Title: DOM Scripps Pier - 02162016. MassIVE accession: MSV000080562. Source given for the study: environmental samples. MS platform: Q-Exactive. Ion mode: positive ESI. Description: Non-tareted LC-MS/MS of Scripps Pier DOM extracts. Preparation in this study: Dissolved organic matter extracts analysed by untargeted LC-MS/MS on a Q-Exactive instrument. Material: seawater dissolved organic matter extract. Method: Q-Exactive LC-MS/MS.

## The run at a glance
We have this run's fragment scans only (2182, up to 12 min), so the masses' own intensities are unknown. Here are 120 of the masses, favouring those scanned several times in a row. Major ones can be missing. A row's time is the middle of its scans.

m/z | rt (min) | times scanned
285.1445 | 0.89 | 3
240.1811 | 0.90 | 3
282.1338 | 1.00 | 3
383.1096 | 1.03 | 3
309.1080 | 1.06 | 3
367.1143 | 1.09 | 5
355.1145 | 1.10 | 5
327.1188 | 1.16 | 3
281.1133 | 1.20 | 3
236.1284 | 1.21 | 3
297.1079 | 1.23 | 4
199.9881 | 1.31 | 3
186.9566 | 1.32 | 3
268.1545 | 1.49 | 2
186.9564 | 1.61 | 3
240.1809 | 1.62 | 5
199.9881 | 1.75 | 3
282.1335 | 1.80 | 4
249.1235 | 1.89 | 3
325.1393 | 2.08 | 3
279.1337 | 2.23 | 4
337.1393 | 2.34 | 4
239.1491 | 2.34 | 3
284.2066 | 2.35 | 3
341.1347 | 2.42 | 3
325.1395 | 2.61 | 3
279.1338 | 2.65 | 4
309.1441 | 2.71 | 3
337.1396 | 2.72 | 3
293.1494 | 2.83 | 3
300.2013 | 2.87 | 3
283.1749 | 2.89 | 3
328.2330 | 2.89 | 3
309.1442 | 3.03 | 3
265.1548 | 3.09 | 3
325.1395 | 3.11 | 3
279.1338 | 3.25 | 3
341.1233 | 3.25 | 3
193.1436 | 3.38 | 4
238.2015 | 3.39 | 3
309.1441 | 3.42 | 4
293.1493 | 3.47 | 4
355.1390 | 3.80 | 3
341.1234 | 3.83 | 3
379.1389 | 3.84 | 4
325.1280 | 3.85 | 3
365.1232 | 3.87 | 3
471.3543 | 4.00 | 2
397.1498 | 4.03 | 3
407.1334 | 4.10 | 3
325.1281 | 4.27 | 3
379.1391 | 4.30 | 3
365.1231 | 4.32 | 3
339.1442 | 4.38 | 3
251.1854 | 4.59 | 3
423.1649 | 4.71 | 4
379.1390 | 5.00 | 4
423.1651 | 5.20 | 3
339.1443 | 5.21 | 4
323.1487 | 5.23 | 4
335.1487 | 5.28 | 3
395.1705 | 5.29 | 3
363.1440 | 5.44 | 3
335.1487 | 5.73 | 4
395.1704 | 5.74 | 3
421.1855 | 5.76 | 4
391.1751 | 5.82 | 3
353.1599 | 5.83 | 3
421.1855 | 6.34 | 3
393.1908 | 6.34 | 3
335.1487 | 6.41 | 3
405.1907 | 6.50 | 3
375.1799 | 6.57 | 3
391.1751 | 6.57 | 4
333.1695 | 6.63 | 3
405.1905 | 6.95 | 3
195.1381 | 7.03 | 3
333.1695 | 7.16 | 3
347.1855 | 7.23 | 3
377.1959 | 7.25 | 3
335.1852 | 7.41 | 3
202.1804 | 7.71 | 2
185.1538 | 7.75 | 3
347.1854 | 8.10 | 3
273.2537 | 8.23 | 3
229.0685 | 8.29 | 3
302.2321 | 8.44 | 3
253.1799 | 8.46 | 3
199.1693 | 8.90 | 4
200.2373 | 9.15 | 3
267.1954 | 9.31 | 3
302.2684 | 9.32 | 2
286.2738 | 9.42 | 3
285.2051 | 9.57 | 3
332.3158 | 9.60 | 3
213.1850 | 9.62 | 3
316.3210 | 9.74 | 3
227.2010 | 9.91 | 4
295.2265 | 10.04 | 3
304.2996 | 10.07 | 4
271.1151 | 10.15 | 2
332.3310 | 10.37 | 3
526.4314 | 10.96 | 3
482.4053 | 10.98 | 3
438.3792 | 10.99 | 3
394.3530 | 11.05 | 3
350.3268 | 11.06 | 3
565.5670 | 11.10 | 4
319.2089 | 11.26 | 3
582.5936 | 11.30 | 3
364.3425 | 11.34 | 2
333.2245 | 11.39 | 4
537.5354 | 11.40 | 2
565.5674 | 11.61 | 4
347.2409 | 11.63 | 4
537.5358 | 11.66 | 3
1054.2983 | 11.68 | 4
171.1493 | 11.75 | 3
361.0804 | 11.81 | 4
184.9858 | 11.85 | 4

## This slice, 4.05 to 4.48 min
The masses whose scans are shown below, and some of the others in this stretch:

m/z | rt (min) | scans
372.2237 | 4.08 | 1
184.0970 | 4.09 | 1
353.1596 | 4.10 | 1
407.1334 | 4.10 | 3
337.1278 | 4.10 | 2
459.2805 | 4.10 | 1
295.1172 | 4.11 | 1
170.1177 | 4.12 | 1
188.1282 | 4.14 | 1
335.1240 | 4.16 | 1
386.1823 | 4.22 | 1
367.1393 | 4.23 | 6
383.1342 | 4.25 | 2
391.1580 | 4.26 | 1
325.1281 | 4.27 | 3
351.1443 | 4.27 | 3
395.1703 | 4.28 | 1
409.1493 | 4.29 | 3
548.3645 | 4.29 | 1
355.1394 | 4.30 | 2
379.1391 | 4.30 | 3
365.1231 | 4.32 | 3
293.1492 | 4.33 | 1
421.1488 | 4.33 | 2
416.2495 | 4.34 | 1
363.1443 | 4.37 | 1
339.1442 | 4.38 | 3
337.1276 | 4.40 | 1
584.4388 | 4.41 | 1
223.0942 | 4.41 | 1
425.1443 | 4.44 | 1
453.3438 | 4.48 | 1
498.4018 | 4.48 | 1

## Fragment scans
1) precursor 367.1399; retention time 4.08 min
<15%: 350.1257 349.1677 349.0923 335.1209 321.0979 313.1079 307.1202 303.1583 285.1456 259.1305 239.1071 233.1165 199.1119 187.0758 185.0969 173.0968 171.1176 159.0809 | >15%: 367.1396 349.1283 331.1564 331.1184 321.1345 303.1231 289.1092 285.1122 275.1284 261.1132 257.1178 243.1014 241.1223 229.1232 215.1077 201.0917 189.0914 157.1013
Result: Ion C18H23O8+, likely [M+H]+ of C18H22O8; structure open. (p = 0.88).
Assigned peaks: 367.1396: C18H23O8+ (precursor); 349.1283: C18H21O7+ (loss of H2O); 331.1184: C18H19O6+ (loss of 2 H2O); 321.1345: C17H21O6+ (loss of CH2O2); 321.0979: C16H17O7+ (loss of C2H6O); 313.1079: C18H17O5+ (loss of 3 H2O); 303.1231: C17H19O5+ (loss of CH2O2 + H2O); 285.1122: C17H17O4+; 275.1284: C16H19O4+ (loss of C2H4O4); 261.1132: C15H17O4+ (loss of C3H6O4); 257.1178: C16H17O3+ (loss of C2H6O5); 243.1014: C15H15O3+ (loss of C3H8O5); 241.1223: C16H17O2+ (loss of C2H6O6); 239.1071: C16H15O2+; 229.1232: C15H17O2+ (loss of C3H6O6); 215.1077: C14H15O2+ (loss of C4H8O6); 201.0917: C13H13O2+ (loss of C5H10O6); 199.1119: C14H15O+ (loss of C4H8O7); 189.0914: C12H13O2+ (loss of C6H10O6); 187.0758: C12H11O2+ (loss of C6H12O6); 185.0969: C13H13O+ (loss of C5H10O7); 173.0968: C12H13O+ (loss of C6H10O7); 171.1176: C13H15+ (loss of C5H8O8); 159.0809: C11H11O+; 157.1013: C12H13+

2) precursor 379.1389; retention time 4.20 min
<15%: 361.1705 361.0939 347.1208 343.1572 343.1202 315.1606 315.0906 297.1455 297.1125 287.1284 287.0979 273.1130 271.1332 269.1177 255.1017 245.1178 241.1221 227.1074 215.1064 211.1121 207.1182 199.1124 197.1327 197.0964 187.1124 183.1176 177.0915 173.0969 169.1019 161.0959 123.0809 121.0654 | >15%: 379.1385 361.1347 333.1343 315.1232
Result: The ion is C19H23O8+. (p = 0.98).
Assigned peaks: 379.1385: C19H23O8+ (precursor); 333.1343: C18H21O6+ (loss of CH2O2); 315.1232: C18H19O5+ (loss of CH2O2 + H2O); 297.1125: C18H17O4+; 287.1284: C17H19O4+ (loss of C2H4O4); 273.1130: C16H17O4+ (loss of C3H6O4); 271.1332: C17H19O3+ (loss of C2H4O5); 269.1177: C17H17O3+ (loss of C2H6O5); 255.1017: C16H15O3+ (loss of C3H8O5); 245.1178: C15H17O3+ (loss of C4H6O5); 241.1221: C16H17O2+ (loss of C3H6O6); 227.1074: C15H15O2+ (loss of C4H8O6); 215.1064: C14H15O2+ (loss of C5H8O6); 211.1121: C15H15O+ (loss of C4H8O7); 199.1124: C14H15O+ (loss of C5H8O7); 197.1327: C15H17+ (loss of C4H6O8); 197.0964: C14H13O+ (loss of C5H10O7); 187.1124: C13H15O+ (loss of C6H8O7); 183.1176: C14H15+ (loss of C5H8O8); 177.0915: C11H13O2+; 173.0969: C12H13O+; 169.1019: C13H13+; 161.0959: C11H13O+; 123.0809: C8H11O+; 121.0654: C8H9O+

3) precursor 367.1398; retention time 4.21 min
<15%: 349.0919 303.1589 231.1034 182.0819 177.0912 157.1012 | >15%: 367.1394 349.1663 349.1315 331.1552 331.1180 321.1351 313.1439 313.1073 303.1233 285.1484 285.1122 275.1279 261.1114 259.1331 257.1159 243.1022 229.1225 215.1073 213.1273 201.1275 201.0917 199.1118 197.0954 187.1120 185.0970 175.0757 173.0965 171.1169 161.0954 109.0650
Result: Ion C18H23O8+, likely [M+H]+ of C18H22O8; structure open. (p = 0.86).
Assigned peaks: 367.1394: C18H23O8+ (precursor); 331.1180: C18H19O6+ (loss of 2 H2O); 313.1073: C18H17O5+ (loss of 3 H2O); 303.1233: C17H19O5+ (loss of CH2O2 + H2O); 285.1122: C17H17O4+; 275.1279: C16H19O4+ (loss of C2H4O4); 259.1331: C16H19O3+ (loss of C2H4O5); 243.1022: C15H15O3+ (loss of C3H8O5); 229.1225: C15H17O2+ (loss of C3H6O6); 215.1073: C14H15O2+ (loss of C4H8O6); 213.1273: C15H17O+ (loss of C3H6O7); 201.1275: C14H17O+ (loss of C4H6O7); 201.0917: C13H13O2+ (loss of C5H10O6); 199.1118: C14H15O+ (loss of C4H8O7); 197.0954: C14H13O+ (loss of C4H10O7); 187.1120: C13H15O+ (loss of C5H8O7); 185.0970: C13H13O+ (loss of C5H10O7); 177.0912: C11H13O2+ (loss of C7H10O6); 175.0757: C11H11O2+ (loss of C7H12O6); 173.0965: C12H13O+ (loss of C6H10O7); 171.1169: C13H15+ (loss of C5H8O8); 161.0954: C11H13O+; 157.1012: C12H13+; 109.0650: C7H9O+

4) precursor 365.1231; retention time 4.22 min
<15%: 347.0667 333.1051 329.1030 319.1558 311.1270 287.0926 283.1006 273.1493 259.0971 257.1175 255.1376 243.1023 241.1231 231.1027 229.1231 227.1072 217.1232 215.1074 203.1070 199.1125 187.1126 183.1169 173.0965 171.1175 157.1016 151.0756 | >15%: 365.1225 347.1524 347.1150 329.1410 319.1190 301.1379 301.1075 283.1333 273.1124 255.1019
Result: Ion formula probably C18H21O8+. A better scan would help confirm this. (p = 0.82).
Assigned peaks: 365.1225: C18H21O8+ (precursor); 329.1030: C18H17O6+ (loss of 2 H2O); 319.1190: C17H19O6+ (loss of CH2O2); 301.1075: C17H17O5+ (loss of CH2O2 + H2O); 287.0926: C16H15O5+ (loss of C2H6O3); 273.1124: C16H17O4+ (loss of C2H4O4); 259.0971: C15H15O4+ (loss of C3H6O4); 257.1175: C16H17O3+ (loss of C2H4O5); 255.1019: C16H15O3+ (loss of C2H6O5); 243.1023: C15H15O3+ (loss of C3H6O5); 241.1231: C16H17O2+ (loss of C2H4O6); 231.1027: C14H15O3+ (loss of C4H6O5); 229.1231: C15H17O2+ (loss of C3H4O6); 227.1072: C15H15O2+ (loss of C3H6O6); 217.1232: C14H17O2+ (loss of C4H4O6); 215.1074: C14H15O2+ (loss of C4H6O6); 203.1070: C13H15O2+ (loss of C5H6O6); 199.1125: C14H15O+ (loss of C4H6O7); 187.1126: C13H15O+ (loss of C5H6O7); 183.1169: C14H15+ (loss of C4H6O8); 173.0965: C12H13O+ (loss of C6H8O7); 171.1175: C13H15+ (loss of C5H6O8); 157.1016: C12H13+; 151.0756: C9H11O2+

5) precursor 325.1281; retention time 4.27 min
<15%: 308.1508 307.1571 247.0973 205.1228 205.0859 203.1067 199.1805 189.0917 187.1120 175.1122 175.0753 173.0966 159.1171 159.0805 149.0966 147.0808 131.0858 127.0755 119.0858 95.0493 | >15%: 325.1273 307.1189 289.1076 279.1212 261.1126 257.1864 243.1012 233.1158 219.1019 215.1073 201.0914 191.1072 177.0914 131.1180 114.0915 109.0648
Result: Ion C16H21O7+, likely [M+H]+ of C16H20O7; structure open. (p = 0.75).
Assigned peaks: 325.1273: C16H21O7+ (precursor); 307.1189: C16H19O6+ (loss of H2O); 289.1076: C16H17O5+ (loss of 2 H2O); 261.1126: C15H17O4+ (loss of CH2O2 + H2O); 247.0973: C14H15O4+ (loss of C2H6O3); 243.1012: C15H15O3+; 219.1019: C13H15O3+ (loss of C3H6O4); 215.1073: C14H15O2+ (loss of C2H6O5); 205.1228: C13H17O2+ (loss of C3H4O5); 205.0859: C12H13O3+ (loss of C4H8O4); 203.1067: C13H15O2+ (loss of C3H6O5); 201.0914: C13H13O2+ (loss of C3H8O5); 191.1072: C12H15O2+ (loss of C4H6O5); 189.0917: C12H13O2+ (loss of C4H8O5); 187.1120: C13H15O+ (loss of C3H6O6); 177.0914: C11H13O2+ (loss of C5H8O5); 175.1122: C12H15O+ (loss of C4H6O6); 175.0753: C11H11O2+ (loss of C5H10O5); 173.0966: C12H13O+ (loss of C4H8O6); 159.1171: C12H15+ (loss of C4H6O7); 159.0805: C11H11O+ (loss of C5H10O6); 149.0966: C10H13O+ (loss of C6H8O6); 147.0808: C10H11O+ (loss of C6H10O6); 131.0858: C10H11+ (loss of C6H10O7); 127.0755: C7H11O2+ (loss of C9H10O5); 119.0858: C9H11+; 109.0648: C7H9O+; 95.0493: C6H7O+

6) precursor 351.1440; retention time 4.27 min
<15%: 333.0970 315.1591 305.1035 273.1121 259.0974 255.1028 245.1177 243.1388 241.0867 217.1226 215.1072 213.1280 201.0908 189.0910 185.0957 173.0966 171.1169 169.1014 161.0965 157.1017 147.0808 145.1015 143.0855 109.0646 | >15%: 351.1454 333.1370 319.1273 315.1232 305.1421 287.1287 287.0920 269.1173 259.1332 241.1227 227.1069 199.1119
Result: Ion C18H23O7+, likely [M+H]+ of C18H22O7; structure open. (p = 0.93).
Assigned peaks: 351.1454: C18H23O7+ (precursor); 315.1232: C18H19O5+ (loss of 2 H2O); 305.1035: C16H17O6+ (loss of C2H6O); 287.1287: C17H19O4+ (loss of CH2O2 + H2O); 287.0920: C16H15O5+; 273.1121: C16H17O4+ (loss of C2H6O3); 269.1173: C17H17O3+; 259.1332: C16H19O3+ (loss of C2H4O4); 259.0974: C15H15O4+ (loss of C3H8O3); 255.1028: C16H15O3+; 245.1177: C15H17O3+ (loss of C3H6O4); 243.1388: C16H19O2+ (loss of C2H4O5); 241.1227: C16H17O2+ (loss of C2H6O5); 241.0867: C15H13O3+; 227.1069: C15H15O2+ (loss of C3H8O5); 217.1226: C14H17O2+ (loss of C4H6O5); 215.1072: C14H15O2+ (loss of C4H8O5); 213.1280: C15H17O+ (loss of C3H6O6); 201.0908: C13H13O2+ (loss of C5H10O5); 199.1119: C14H15O+ (loss of C4H8O6); 189.0910: C12H13O2+ (loss of C6H10O5); 185.0957: C13H13O+ (loss of C5H10O6); 173.0966: C12H13O+ (loss of C6H10O6); 171.1169: C13H15+ (loss of C5H8O7); 169.1014: C13H13+ (loss of C5H10O7); 161.0965: C11H13O+ (loss of C7H10O6); 157.1017: C12H13+ (loss of C6H10O7); 147.0808: C10H11O+; 145.1015: C11H13+; 143.0855: C11H11+; 109.0646: C7H9O+
Chance of each structure for C18H22O7 [M+H]+: CCc1oc(=O)cc2c1CC1OC(=O)C3(C)C(O)C(O)C(O)C2(C)C13 (8%); CC(C)c1oc(=O)cc2c1C(O)C1OC(=O)C3CC(O)C(O)C2(C)C31 (4%); other (88%)

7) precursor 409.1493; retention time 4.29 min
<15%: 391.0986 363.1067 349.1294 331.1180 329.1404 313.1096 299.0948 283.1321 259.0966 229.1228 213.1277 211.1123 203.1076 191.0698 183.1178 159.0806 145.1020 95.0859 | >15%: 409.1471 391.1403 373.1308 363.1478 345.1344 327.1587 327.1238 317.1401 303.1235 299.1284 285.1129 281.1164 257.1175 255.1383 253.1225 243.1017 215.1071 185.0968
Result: Precursor loses H2O to 391.1403, C2H6O to 363.1067, C2H4O2 to 349.1294, CH2O2 + H2O to 345.1344. By mass alone: 145.1020 C11H13+, 95.0859 C7H11+.

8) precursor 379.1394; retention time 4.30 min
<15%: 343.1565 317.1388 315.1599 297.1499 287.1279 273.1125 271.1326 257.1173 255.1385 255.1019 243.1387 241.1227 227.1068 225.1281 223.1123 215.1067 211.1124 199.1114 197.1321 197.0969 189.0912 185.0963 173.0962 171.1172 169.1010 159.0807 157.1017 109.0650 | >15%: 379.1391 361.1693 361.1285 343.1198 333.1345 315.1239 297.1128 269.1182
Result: The ion is C19H23O8+. (p = 0.98).
Assigned peaks: 379.1391: C19H23O8+ (precursor); 361.1285: C19H21O7+ (loss of H2O); 333.1345: C18H21O6+ (loss of CH2O2); 317.1388: C18H21O5+ (loss of CH2O3); 315.1239: C18H19O5+ (loss of CH2O2 + H2O); 297.1128: C18H17O4+; 287.1279: C17H19O4+ (loss of C2H4O4); 273.1125: C16H17O4+ (loss of C3H6O4); 271.1326: C17H19O3+ (loss of C2H4O5); 269.1182: C17H17O3+ (loss of C2H6O5); 257.1173: C16H17O3+ (loss of C3H6O5); 255.1385: C17H19O2+ (loss of C2H4O6); 255.1019: C16H15O3+ (loss of C3H8O5); 243.1387: C16H19O2+ (loss of C3H4O6); 241.1227: C16H17O2+ (loss of C3H6O6); 227.1068: C15H15O2+ (loss of C4H8O6); 225.1281: C16H17O+ (loss of C3H6O7); 223.1123: C16H15O+ (loss of C3H8O7); 215.1067: C14H15O2+ (loss of C5H8O6); 211.1124: C15H15O+ (loss of C4H8O7); 199.1114: C14H15O+ (loss of C5H8O7); 197.1321: C15H17+ (loss of C4H6O8); 197.0969: C14H13O+ (loss of C5H10O7); 189.0912: C12H13O2+ (loss of C7H10O6); 185.0963: C13H13O+ (loss of C6H10O7); 173.0962: C12H13O+; 171.1172: C13H15+; 169.1010: C13H13+; 159.0807: C11H11O+; 157.1017: C12H13+; 109.0650: C7H9O+

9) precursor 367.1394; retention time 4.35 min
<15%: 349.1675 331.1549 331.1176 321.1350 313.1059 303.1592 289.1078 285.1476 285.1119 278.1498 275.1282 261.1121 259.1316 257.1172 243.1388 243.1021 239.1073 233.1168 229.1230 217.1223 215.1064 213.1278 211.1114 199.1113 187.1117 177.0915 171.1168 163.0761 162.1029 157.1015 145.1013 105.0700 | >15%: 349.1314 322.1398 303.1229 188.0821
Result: The ion is C18H23O8+. A better scan would help confirm this.

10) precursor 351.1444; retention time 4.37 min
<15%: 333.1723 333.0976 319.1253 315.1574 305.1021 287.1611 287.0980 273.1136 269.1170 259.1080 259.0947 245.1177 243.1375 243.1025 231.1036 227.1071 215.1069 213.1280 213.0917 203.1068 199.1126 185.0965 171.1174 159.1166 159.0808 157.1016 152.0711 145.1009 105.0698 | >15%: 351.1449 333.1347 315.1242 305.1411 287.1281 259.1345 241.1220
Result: Ion C18H23O7+, likely [M+H]+ of C18H22O7; structure open. (p = 0.85).
Assigned peaks: 351.1449: C18H23O7+ (precursor); 333.1347: C18H21O6+ (loss of H2O); 315.1242: C18H19O5+ (loss of 2 H2O); 305.1021: C16H17O6+ (loss of C2H6O); 287.1281: C17H19O4+ (loss of CH2O2 + H2O); 273.1136: C16H17O4+ (loss of C2H6O3); 269.1170: C17H17O3+; 245.1177: C15H17O3+ (loss of C3H6O4); 243.1375: C16H19O2+ (loss of C2H4O5); 243.1025: C15H15O3+ (loss of C3H8O4); 241.1220: C16H17O2+ (loss of C2H6O5); 227.1071: C15H15O2+ (loss of C3H8O5); 215.1069: C14H15O2+ (loss of C4H8O5); 213.1280: C15H17O+ (loss of C3H6O6); 213.0917: C14H13O2+ (loss of C4H10O5); 203.1068: C13H15O2+ (loss of C5H8O5); 199.1126: C14H15O+ (loss of C4H8O6); 185.0965: C13H13O+ (loss of C5H10O6); 171.1174: C13H15+ (loss of C5H8O7); 159.1166: C12H15+ (loss of C6H8O7); 159.0808: C11H11O+ (loss of C7H12O6); 157.1016: C12H13+ (loss of C6H10O7); 145.1009: C11H13+; 105.0698: C8H9+

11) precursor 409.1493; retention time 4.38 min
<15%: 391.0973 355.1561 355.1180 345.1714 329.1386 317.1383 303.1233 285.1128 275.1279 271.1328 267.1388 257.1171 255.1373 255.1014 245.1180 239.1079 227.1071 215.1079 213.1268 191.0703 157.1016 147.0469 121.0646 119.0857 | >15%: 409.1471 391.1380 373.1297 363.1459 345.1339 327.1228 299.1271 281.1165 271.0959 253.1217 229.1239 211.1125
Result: Precursor loses H2O to 391.1380, 2 H2O to 373.1297, 3 H2O to 355.1180, CH2O2 + H2O to 345.1339. By mass alone: 157.1016 C12H13+, 119.0857 C9H11+.

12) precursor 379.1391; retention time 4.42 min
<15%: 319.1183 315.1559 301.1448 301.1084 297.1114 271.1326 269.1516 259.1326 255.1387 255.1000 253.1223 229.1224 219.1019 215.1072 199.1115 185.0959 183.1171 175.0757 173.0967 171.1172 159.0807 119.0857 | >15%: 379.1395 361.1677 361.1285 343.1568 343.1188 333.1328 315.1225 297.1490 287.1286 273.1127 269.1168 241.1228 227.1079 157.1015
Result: The ion is C19H23O8+. (p = 0.98).
Assigned peaks: 379.1395: C19H23O8+ (precursor); 361.1285: C19H21O7+ (loss of H2O); 343.1188: C19H19O6+ (loss of 2 H2O); 333.1328: C18H21O6+ (loss of CH2O2); 319.1183: C17H19O6+ (loss of C2H4O2); 315.1225: C18H19O5+ (loss of CH2O2 + H2O); 301.1448: C18H21O4+ (loss of CH2O4); 301.1084: C17H17O5+ (loss of C2H6O3); 287.1286: C17H19O4+ (loss of C2H4O4); 273.1127: C16H17O4+ (loss of C3H6O4); 271.1326: C17H19O3+ (loss of C2H4O5); 269.1168: C17H17O3+ (loss of C2H6O5); 259.1326: C16H19O3+ (loss of C3H4O5); 255.1387: C17H19O2+ (loss of C2H4O6); 253.1223: C17H17O2+ (loss of C2H6O6); 241.1228: C16H17O2+ (loss of C3H6O6); 229.1224: C15H17O2+ (loss of C4H6O6); 227.1079: C15H15O2+ (loss of C4H8O6); 219.1019: C13H15O3+ (loss of C6H8O5); 215.1072: C14H15O2+ (loss of C5H8O6); 199.1115: C14H15O+ (loss of C5H8O7); 185.0959: C13H13O+ (loss of C6H10O7); 183.1171: C14H15+ (loss of C5H8O8); 175.0757: C11H11O2+; 173.0967: C12H13O+; 171.1172: C13H15+; 159.0807: C11H11O+; 157.1015: C12H13+; 119.0857: C9H11+

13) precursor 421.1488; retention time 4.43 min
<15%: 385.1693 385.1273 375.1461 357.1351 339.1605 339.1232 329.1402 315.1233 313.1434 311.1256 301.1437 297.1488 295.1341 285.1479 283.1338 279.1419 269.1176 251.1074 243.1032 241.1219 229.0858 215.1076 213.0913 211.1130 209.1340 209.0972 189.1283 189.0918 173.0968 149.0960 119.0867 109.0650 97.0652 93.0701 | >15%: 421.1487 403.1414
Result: Ion C21H25O9+, likely [M+H]+ of C21H24O9; structure open. (p = 0.83).
Assigned peaks: 421.1487: C21H25O9+ (precursor); 385.1273: C21H21O7+ (loss of 2 H2O); 357.1351: C20H21O6+ (loss of CH2O2 + H2O); 339.1232: C20H19O5+; 315.1233: C18H19O5+ (loss of C3H6O4); 313.1434: C19H21O4+ (loss of C2H4O5); 301.1437: C18H21O4+ (loss of C3H4O5); 297.1488: C19H21O3+ (loss of C2H4O6); 295.1341: C19H19O3+ (loss of C2H6O6); 285.1479: C18H21O3+ (loss of C3H4O6); 283.1338: C18H19O3+ (loss of C3H6O6); 269.1176: C17H17O3+ (loss of C4H8O6); 251.1074: C17H15O2+ (loss of C4H10O7); 241.1219: C16H17O2+ (loss of C5H8O7); 229.0858: C14H13O3+ (loss of C7H12O6); 215.1076: C14H15O2+; 213.0913: C14H13O2+; 211.1130: C15H15O+; 209.0972: C15H13O+; 189.1283: C13H17O+; 189.0918: C12H13O2+; 173.0968: C12H13O+; 149.0960: C10H13O+; 119.0867: C9H11+; 109.0650: C7H9O+; 97.0652: C6H9O+; 93.0701: C7H9+
Chance of each structure for C21H24O9 [M+H]+: CC1C(=O)OC2CC34C5CC6C(O)(C(C)(C)C)C7C(=O)OC(OC3(C(=O)O5)C21O)C674 (15%); CC1=CC(=O)C(O)C2(C)C1CC1OC(=O)C(C)C(CC(=O)C(=O)O)C13COC(=O)C23 (in silico) (3%); other (82%)

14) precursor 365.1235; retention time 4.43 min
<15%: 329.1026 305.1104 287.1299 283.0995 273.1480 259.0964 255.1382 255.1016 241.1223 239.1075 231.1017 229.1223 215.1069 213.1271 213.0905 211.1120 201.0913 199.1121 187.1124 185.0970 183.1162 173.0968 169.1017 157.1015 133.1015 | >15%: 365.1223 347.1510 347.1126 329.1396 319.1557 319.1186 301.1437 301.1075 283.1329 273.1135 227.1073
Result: Ion formula probably C18H21O8+. (p = 0.85).
Assigned peaks: 365.1223: C18H21O8+ (precursor); 347.1126: C18H19O7+ (loss of H2O); 329.1026: C18H17O6+ (loss of 2 H2O); 319.1186: C17H19O6+ (loss of CH2O2); 301.1075: C17H17O5+ (loss of CH2O2 + H2O); 273.1135: C16H17O4+ (loss of C2H4O4); 259.0964: C15H15O4+ (loss of C3H6O4); 255.1016: C16H15O3+ (loss of C2H6O5); 241.1223: C16H17O2+ (loss of C2H4O6); 239.1075: C16H15O2+ (loss of C2H6O6); 231.1017: C14H15O3+ (loss of C4H6O5); 229.1223: C15H17O2+ (loss of C3H4O6); 227.1073: C15H15O2+ (loss of C3H6O6); 215.1069: C14H15O2+ (loss of C4H6O6); 213.1271: C15H17O+ (loss of C3H4O7); 213.0905: C14H13O2+ (loss of C4H8O6); 211.1120: C15H15O+ (loss of C3H6O7); 201.0913: C13H13O2+ (loss of C5H8O6); 199.1121: C14H15O+ (loss of C4H6O7); 187.1124: C13H15O+ (loss of C5H6O7); 185.0970: C13H13O+ (loss of C5H8O7); 183.1162: C14H15+ (loss of C4H6O8); 173.0968: C12H13O+ (loss of C6H8O7); 169.1017: C13H13+ (loss of C5H8O8); 157.1015: C12H13+; 133.1015: C10H13+

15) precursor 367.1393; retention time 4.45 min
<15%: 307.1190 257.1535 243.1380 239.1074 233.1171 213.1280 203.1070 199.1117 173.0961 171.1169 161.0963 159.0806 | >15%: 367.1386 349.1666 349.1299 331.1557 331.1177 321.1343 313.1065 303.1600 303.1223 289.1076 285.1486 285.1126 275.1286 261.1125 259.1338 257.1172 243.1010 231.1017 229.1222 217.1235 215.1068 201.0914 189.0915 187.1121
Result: The ion is C18H23O8+. May be an in-source fragment. (p = 0.99).
Assigned peaks: 367.1386: C18H23O8+ (precursor); 349.1299: C18H21O7+ (loss of H2O); 331.1177: C18H19O6+ (loss of 2 H2O); 321.1343: C17H21O6+ (loss of CH2O2); 313.1065: C18H17O5+ (loss of 3 H2O); 307.1190: C16H19O6+ (loss of C2H4O2); 303.1223: C17H19O5+ (loss of CH2O2 + H2O); 289.1076: C16H17O5+ (loss of C2H6O3); 285.1126: C17H17O4+; 275.1286: C16H19O4+ (loss of C2H4O4); 261.1125: C15H17O4+ (loss of C3H6O4); 259.1338: C16H19O3+ (loss of C2H4O5); 257.1172: C16H17O3+ (loss of C2H6O5); 243.1380: C16H19O2+ (loss of C2H4O6); 243.1010: C15H15O3+ (loss of C3H8O5); 239.1074: C16H15O2+; 233.1171: C14H17O3+ (loss of C4H6O5); 231.1017: C14H15O3+ (loss of C4H8O5); 229.1222: C15H17O2+ (loss of C3H6O6); 217.1235: C14H17O2+ (loss of C4H6O6); 215.1068: C14H15O2+ (loss of C4H8O6); 213.1280: C15H17O+ (loss of C3H6O7); 203.1070: C13H15O2+ (loss of C5H8O6); 201.0914: C13H13O2+ (loss of C5H10O6); 199.1117: C14H15O+ (loss of C4H8O7); 189.0915: C12H13O2+ (loss of C6H10O6); 187.1121: C13H15O+ (loss of C5H8O7); 173.0961: C12H13O+ (loss of C6H10O7); 171.1169: C13H15+ (loss of C5H8O8); 161.0963: C11H13O+; 159.0806: C11H11O+

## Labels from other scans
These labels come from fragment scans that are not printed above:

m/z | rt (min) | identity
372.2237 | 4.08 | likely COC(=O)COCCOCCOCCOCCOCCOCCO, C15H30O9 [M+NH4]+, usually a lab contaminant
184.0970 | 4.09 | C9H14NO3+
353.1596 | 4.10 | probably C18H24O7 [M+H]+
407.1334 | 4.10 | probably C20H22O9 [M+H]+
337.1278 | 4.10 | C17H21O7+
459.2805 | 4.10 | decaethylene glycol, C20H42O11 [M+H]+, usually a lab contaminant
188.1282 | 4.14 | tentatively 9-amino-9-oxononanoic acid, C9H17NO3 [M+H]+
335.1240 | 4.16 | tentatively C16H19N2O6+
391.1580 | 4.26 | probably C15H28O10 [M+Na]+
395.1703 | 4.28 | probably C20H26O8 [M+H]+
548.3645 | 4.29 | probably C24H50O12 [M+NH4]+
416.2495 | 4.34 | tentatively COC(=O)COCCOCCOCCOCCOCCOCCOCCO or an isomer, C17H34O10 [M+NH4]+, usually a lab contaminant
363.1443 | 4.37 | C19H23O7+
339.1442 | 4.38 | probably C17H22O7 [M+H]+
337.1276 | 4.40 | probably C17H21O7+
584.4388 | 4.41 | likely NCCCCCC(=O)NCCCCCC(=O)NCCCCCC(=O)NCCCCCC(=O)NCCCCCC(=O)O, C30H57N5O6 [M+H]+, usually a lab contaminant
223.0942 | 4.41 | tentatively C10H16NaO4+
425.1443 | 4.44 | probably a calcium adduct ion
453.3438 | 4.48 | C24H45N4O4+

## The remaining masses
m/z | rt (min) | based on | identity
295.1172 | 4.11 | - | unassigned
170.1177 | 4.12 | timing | probably [M+H-H2O]+ of the molecule that gives 188.1282 (tentatively 9-amino-9-oxononanoic acid)
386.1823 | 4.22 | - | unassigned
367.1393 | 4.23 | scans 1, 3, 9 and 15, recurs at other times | probably C18H22O8 [M+H]+ (perhaps background, or a peak's tail)
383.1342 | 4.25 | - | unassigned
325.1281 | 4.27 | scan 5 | probably C16H20O7 [M+H]+
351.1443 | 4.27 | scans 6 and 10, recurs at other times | probably C18H22O7 [M+H]+ (perhaps background, or a peak's tail)
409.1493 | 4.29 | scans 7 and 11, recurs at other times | unassigned (perhaps background, or a peak's tail)
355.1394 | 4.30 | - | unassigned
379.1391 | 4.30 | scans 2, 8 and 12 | C19H23O8+
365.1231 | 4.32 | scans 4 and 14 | tentatively C18H21O8+
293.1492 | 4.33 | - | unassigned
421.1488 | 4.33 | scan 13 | probably C21H24O9 [M+H]+
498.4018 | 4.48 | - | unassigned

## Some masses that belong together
- At 4.14 min, 2 masses probably come from one molecule, tentatively 9-amino-9-oxononanoic acid (C9H17NO3): 188.1282 [M+H]+ and 170.1177 [M+H-H2O]+.